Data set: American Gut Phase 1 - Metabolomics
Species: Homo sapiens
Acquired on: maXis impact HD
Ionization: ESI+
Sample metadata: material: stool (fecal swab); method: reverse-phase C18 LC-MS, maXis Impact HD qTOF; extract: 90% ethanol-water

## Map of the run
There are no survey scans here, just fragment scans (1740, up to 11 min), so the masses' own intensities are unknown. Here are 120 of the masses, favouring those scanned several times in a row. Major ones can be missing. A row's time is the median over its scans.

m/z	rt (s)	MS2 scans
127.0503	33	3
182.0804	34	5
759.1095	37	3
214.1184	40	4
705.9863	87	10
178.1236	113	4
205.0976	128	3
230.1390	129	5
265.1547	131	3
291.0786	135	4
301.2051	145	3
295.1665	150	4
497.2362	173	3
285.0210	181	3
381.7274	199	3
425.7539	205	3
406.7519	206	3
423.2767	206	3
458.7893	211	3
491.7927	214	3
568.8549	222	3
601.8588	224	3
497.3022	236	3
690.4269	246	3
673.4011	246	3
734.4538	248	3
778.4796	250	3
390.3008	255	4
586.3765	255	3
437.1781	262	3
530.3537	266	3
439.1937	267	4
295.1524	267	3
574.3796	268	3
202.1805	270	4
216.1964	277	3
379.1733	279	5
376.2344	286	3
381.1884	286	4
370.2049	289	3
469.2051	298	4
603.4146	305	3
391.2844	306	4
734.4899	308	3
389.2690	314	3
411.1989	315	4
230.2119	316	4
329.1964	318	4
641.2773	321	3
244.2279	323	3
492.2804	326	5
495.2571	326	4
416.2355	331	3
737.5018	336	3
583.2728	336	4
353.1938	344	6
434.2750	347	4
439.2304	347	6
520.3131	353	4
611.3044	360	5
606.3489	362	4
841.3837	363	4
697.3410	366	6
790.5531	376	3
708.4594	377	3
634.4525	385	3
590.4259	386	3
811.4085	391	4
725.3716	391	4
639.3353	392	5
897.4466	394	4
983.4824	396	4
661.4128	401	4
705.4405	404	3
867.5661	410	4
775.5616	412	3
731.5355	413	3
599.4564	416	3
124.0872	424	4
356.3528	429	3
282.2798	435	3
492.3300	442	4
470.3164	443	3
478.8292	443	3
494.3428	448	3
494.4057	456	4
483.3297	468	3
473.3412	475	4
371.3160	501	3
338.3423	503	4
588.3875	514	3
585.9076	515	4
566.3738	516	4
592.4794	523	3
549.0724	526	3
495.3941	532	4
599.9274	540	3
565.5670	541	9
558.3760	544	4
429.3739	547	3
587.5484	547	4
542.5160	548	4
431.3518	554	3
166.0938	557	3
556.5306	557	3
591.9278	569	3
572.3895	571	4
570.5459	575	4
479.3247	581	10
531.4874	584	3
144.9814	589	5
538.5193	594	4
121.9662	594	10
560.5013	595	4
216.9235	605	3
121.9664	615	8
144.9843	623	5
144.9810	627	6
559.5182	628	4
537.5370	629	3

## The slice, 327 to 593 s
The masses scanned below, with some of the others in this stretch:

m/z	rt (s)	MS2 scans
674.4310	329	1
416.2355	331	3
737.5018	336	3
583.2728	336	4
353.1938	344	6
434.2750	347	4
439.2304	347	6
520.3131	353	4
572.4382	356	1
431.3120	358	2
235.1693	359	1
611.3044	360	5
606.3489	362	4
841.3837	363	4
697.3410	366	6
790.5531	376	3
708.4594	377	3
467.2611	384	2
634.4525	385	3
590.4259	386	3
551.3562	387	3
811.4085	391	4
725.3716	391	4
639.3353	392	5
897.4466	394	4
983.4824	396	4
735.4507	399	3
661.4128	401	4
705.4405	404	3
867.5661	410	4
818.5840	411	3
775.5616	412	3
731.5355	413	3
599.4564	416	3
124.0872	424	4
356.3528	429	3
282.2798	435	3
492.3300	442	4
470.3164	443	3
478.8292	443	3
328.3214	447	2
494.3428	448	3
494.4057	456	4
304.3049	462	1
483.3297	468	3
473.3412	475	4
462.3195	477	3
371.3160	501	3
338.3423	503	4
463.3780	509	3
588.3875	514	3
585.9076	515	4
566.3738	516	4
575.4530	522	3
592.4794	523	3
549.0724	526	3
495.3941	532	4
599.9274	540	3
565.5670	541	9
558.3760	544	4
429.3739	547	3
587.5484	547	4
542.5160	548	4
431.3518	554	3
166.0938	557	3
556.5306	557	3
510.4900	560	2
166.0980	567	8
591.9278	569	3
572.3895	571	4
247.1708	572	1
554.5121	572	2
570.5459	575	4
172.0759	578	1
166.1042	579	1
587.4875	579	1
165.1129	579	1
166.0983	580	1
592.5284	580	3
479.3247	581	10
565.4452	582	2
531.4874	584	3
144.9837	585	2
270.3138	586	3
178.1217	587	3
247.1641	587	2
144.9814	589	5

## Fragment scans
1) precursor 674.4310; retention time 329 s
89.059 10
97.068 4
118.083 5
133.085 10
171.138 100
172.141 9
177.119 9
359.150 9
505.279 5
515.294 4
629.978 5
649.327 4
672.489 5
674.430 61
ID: Ion formula probably C31H64NO14+.
Assigned peaks:
- 89.059 C4H9O2+
- 171.138 C10H19O2+
- 674.430 precursor

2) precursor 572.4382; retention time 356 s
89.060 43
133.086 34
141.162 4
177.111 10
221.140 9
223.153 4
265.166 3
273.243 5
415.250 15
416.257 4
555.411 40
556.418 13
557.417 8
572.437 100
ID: The ion is C28H62NO10+.
Assigned peaks:
- 89.060 C4H9O2+
- 177.111 C8H17O4+
- 221.140 C13H19NO2+•
- 223.153 C10H23O5+
- 265.166 C12H25O6+
- 273.243 C16H33O3+
- 555.411 C28H59O10+ (NH3 lost)
- 572.437 precursor

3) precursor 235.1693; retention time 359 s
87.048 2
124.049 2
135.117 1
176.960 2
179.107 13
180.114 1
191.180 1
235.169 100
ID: The ion is C15H23O2+.
Assigned peaks:
- 135.117 C10H15+
- 179.107 C11H15O2+ (C4H8 lost)
- 191.180 C14H23+ (CO2 lost)
- 235.169 precursor

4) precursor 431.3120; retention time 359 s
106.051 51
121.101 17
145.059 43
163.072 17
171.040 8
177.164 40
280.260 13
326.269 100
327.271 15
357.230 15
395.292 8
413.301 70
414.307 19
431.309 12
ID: Ion C22H43N2O6+, likely [M+H]+ of C22H42N2O6; structure open. Likely class: Carboxylic acids and derivatives.
Structure candidates for C22H42N2O6 [M+H]+, most likely first:
- N-3-hydroxy-13-methyl-hexadecanoyl glycyl-serine, CC(C)CCCCCCCCCCCC(O)CC(=O)NCC(=O)NC(CO)C(=O)O: 0.22
- CCCC(C)CCCCCCCCCC(O)CC(=O)NCC(=O)NC(CO)C(=O)O: 0.04
- CCCCCCCCCCCCCCC(O)CC(=O)NCC(=O)NC(CO)C(=O)O (in silico): 0.03
- not listed: 0.71
Assigned peaks:
- 121.101 C9H13+
- 163.072 C5H11N2O4+
- 171.040 C6H7N2O4+
- 177.164 C13H21+
- 326.269 C19H36NO3+
- 395.292 C22H39N2O4+ (2 H2O lost)
- 413.301 C22H41N2O5+ (H2O lost)
- 431.309 precursor

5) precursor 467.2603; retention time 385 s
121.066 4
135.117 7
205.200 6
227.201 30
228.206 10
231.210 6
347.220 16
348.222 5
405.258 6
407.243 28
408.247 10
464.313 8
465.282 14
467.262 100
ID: Ion C23H40NaO8+, likely [M+Na]+ of C23H40O8; structure open.
Assigned peaks:
- 121.066 C8H9O+
- 135.117 C10H15+
- 227.201 C14H27O2+
- 231.210 C17H27+
- 405.258 C22H38NaO5+ (CH2O3 lost)
- 407.243 C23H35O6+
- 467.262 precursor

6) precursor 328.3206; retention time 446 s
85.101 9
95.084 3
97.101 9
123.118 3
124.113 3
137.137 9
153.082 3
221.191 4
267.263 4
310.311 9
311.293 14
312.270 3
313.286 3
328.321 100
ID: NAE 18:0, CCCCCCCCCCCCCCCCCC(=O)NCCO or a close isomer (C20H41NO2, [M+H]+). Likely class: Organonitrogen compounds.
Structure candidates for C20H41NO2 [M+H]+, most likely first:
- NAE 18:0, CCCCCCCCCCCCCCCCCC(=O)NCCO: 0.43
- not listed: 0.57
Assigned peaks:
- 85.101 C6H13+
- 97.101 C7H13+
- 124.113 C8H14N+
- 310.311 C20H40NO+ (H2O lost)
- 311.293 C20H39O2+ (NH3 lost)
- 328.321 precursor

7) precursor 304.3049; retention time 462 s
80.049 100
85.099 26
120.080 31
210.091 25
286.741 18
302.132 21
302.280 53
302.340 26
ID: Small ions: 80.049 C5H6N+. No formula scored well. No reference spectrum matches.

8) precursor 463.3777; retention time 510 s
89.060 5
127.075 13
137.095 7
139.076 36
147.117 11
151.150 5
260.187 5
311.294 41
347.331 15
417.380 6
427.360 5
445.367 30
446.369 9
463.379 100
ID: The ion is C29H51O4+.
Assigned peaks:
- 127.075 C7H11O2+
- 137.095 C9H13O+
- 139.076 C8H11O2+
- 147.117 C11H15+
- 311.294 C20H39O2+
- 347.331 C24H43O+
- 445.367 C29H49O3+ (H2O lost)
- 463.379 precursor

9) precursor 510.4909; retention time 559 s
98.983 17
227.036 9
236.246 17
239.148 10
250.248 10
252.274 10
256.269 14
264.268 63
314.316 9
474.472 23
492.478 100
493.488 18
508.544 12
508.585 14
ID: ceramide; Cer 18:1;O2/14:0; C32H63NO3; [M+H]+. Double-bond positions are not determined.
Assigned peaks:
- 264.268 C18H34N+
- 492.478 C32H62NO2+ (H2O lost)

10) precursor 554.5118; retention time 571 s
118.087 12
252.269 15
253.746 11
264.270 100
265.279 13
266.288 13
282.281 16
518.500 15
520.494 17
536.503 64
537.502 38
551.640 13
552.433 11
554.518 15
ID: Ion formula probably C34H68NO4+.

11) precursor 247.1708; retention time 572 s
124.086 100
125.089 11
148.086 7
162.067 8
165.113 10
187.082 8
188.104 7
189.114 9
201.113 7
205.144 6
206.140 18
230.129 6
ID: Ion formula probably C16H23O2+. A better scan would help confirm this. Some main peaks are unassigned, so the spectrum may be mixed.

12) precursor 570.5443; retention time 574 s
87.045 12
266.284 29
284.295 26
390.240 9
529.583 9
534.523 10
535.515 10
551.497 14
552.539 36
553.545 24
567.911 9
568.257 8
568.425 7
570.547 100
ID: Ion formula probably C35H72NO4+.

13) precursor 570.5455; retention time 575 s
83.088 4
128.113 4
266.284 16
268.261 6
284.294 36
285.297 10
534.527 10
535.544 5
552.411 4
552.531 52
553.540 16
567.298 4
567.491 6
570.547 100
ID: Ion C35H72NO4+, likely [M+H]+ of C35H71NO4; structure open. A better scan would help confirm this.
Assigned peaks:
- 266.284 C18H36N+
- 284.294 C18H38NO+
- 552.531 C35H70NO3+ (H2O lost)
- 570.547 precursor

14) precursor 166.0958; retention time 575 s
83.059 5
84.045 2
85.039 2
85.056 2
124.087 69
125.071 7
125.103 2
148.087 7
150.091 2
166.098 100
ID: Small ions: 125.071 C6H9N2O+, 83.059 C4H7N2+. No formula scored well. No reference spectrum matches.

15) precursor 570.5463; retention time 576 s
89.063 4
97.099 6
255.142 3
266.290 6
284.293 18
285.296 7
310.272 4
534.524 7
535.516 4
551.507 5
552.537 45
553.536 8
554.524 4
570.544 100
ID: Ion C35H72NO4+, likely [M+H]+ of C35H71NO4; structure open. A better scan would help confirm this.
Assigned peaks:
- 284.293 C18H38NO+
- 310.272 C19H36NO2+
- 534.524 C35H68NO2+ (2 H2O lost)
- 552.537 C35H70NO3+ (H2O lost)
- 570.544 precursor

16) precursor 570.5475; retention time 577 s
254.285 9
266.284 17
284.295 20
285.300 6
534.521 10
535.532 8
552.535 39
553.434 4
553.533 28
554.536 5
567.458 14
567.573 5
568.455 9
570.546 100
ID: Probably Cer 35:0;O3, C35H71NO4, as [M+H]+.
Assigned peaks:
- 254.285 C17H36N+
- 266.284 C18H36N+
- 284.295 C18H38NO+
- 534.521 C35H68NO2+ (2 H2O lost)
- 552.535 C35H70NO3+ (H2O lost)
- 570.546 precursor

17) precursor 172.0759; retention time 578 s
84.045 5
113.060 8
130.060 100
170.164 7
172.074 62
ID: Ion formula probably C11H10NO+. A better scan would help confirm this. Some main peaks are unassigned, so the spectrum may be mixed.

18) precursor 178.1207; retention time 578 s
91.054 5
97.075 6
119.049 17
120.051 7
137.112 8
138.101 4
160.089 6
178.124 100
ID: The ion is C11H16NO+.

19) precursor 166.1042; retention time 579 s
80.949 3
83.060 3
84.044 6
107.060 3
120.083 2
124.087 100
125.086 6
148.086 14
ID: No formula scored well. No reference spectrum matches.

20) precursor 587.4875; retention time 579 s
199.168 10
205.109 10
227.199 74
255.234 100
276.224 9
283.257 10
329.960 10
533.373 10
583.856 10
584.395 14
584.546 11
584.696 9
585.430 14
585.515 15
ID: Ion formula probably C34H67O7+. A better scan would help confirm this.

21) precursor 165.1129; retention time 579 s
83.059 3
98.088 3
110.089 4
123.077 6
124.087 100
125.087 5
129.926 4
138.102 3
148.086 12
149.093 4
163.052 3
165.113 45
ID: The ion is C8H13N4+. A better scan would help confirm this.
Assigned peaks:
- 124.087 C6H10N3+ (C2H3N lost)
- 148.086 C8H10N3+ (NH3 lost)
- 165.113 precursor

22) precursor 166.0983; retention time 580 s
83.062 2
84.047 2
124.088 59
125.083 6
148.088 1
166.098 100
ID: Ion C8H12N3O+, likely [M+H]+ of C8H11N3O; structure open.

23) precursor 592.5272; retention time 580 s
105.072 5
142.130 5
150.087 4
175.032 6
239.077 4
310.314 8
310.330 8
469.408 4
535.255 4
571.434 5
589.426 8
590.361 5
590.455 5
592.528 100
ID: Comes out with scan 16, and the two masses fit one molecule, C35H71NO4, as [M+H]+ there and [M+Na]+ here. From this scan alone: Ion formula probably C37H70NO4+. A better scan would help confirm this.

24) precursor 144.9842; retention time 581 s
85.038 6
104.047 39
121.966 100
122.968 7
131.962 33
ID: Likely inorganic or metal-containing ion. A better scan would help confirm this.

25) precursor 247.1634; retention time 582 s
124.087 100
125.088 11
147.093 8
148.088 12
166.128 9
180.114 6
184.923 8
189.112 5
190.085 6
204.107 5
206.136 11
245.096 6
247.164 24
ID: Ion formula probably C11H23N2O4+. A better scan would help confirm this.
Assigned peaks:
- 148.088 C10H12O+•
- 189.112 C9H17O4+ (C2H6N2 lost)
- 247.164 precursor

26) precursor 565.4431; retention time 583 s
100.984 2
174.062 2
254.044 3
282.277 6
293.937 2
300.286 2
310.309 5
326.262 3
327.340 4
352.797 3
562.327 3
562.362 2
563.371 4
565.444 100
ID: Ion formula probably C32H62NaO6+. Another ion of the same compound would help confirm this.

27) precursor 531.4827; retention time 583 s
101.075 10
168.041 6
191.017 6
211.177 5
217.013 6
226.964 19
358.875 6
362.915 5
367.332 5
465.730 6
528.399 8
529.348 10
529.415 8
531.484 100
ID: Ion formula probably C32H64N2NaO2+. Another ion of the same compound would help confirm this.

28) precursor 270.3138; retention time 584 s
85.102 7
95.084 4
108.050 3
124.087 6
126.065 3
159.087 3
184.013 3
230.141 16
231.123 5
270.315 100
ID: Ion formula probably C18H40N+. A better scan would help confirm this.

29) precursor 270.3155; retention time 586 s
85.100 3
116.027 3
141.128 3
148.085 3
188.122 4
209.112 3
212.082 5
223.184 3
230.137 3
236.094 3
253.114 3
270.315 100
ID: The ion is C18H40N+.

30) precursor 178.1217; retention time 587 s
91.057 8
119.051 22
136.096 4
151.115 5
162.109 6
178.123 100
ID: Ion formula probably C11H16NO+.

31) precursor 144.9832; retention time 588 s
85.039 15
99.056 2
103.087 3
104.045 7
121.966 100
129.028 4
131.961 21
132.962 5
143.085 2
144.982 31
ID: Ion formula probably C5H2N2NaS+. A better scan would help confirm this. Some main peaks are unassigned, so the spectrum may be mixed.

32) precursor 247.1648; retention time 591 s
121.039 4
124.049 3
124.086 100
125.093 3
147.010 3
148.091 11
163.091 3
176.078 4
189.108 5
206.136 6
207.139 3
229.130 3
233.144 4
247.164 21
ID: Ion formula probably C12H19N6+. A better scan would help confirm this.
Assigned peaks:
- 124.086 C6H10N3+
- 247.164 precursor

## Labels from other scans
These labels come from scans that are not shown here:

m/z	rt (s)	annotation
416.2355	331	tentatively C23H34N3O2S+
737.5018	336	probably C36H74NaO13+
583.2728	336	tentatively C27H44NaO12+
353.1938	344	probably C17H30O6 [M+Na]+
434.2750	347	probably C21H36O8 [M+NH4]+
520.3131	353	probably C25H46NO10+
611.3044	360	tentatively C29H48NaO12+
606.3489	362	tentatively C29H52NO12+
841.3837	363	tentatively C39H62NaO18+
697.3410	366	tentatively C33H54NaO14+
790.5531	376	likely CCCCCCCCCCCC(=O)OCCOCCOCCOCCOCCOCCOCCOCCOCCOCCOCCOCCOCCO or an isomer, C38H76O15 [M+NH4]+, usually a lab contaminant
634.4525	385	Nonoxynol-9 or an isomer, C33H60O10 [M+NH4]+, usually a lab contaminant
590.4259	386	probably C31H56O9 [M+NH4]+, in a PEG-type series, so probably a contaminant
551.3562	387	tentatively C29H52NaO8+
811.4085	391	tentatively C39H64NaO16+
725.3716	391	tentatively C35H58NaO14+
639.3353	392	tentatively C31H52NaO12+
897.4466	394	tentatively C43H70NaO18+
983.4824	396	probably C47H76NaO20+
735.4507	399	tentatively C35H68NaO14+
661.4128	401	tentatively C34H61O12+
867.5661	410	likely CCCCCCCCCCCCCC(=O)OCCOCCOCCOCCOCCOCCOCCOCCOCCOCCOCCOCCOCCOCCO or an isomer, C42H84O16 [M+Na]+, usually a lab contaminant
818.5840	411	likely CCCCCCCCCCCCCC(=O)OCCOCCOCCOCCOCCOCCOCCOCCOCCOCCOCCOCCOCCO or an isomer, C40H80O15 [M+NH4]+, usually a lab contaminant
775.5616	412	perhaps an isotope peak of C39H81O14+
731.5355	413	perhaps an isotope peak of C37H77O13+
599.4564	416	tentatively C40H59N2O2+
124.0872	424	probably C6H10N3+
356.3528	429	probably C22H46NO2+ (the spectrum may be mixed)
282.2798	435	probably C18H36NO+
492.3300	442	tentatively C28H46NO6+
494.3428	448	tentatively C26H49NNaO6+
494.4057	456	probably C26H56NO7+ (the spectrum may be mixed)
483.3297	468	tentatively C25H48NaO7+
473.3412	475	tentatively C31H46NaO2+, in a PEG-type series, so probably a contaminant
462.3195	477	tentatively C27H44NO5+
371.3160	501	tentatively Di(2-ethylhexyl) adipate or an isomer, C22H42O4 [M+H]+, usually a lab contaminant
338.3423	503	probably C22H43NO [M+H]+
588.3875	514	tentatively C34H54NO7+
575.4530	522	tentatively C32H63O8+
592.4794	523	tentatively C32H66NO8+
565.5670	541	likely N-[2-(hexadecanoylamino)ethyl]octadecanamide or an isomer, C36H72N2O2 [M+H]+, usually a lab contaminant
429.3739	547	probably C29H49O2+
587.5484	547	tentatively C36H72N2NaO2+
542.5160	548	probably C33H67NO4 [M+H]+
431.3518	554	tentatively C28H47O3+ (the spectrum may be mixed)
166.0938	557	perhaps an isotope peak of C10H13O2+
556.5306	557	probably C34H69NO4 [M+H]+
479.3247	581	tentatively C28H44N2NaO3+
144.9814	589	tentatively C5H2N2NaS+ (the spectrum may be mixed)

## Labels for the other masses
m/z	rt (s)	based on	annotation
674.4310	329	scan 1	tentatively C31H64NO14+
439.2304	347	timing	probably [M+Na]+ of the molecule that gives 434.2750 (C21H36O8)
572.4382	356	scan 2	C28H62NO10+
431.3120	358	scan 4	probably C22H42N2O6 [M+H]+
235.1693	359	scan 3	C15H23O2+
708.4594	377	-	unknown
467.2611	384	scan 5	probably C23H40O8 [M+Na]+
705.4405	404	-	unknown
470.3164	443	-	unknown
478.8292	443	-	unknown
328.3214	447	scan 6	NAE 18:0 or an isomer, C20H41NO2 [M+H]+
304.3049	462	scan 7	unknown
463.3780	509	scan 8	C29H51O4+
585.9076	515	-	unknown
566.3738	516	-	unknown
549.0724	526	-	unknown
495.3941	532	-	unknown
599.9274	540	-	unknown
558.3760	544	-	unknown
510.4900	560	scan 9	Cer 18:1;O2/14:0, C32H63NO3 [M+H]+
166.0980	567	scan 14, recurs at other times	unknown (perhaps background, or a peak's tail)
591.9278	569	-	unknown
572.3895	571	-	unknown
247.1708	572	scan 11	tentatively C16H23O2+ (the spectrum may be mixed)
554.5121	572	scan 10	tentatively C34H68NO4+
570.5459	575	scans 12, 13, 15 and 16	likely Cer 35:0;O3, C35H71NO4 [M+H]+
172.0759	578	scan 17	tentatively C11H10NO+ (the spectrum may be mixed)
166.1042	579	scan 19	unknown
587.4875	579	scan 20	tentatively C34H67O7+
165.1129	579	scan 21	probably C8H13N4+
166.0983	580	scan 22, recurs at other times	probably C8H11N3O [M+H]+ (perhaps background, or a peak's tail)
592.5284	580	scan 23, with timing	tentatively C37H70NO4+, though it may just be [M+Na]+ of the molecule that gives 570.5459 (likely Cer 35:0;O3)
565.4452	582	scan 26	tentatively C32H62NaO6+
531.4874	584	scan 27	tentatively C32H64N2NaO2+
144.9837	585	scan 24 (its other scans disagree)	probably an inorganic or metal-containing ion
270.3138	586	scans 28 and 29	tentatively C18H40N+
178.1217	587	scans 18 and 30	probably C11H16NO+
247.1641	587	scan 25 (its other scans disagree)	tentatively C11H23N2O4+

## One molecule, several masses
- At 347 s, 2 masses probably come from one molecule, C21H36O8: 434.2750 [M+NH4]+ and 439.2304 [M+Na]+.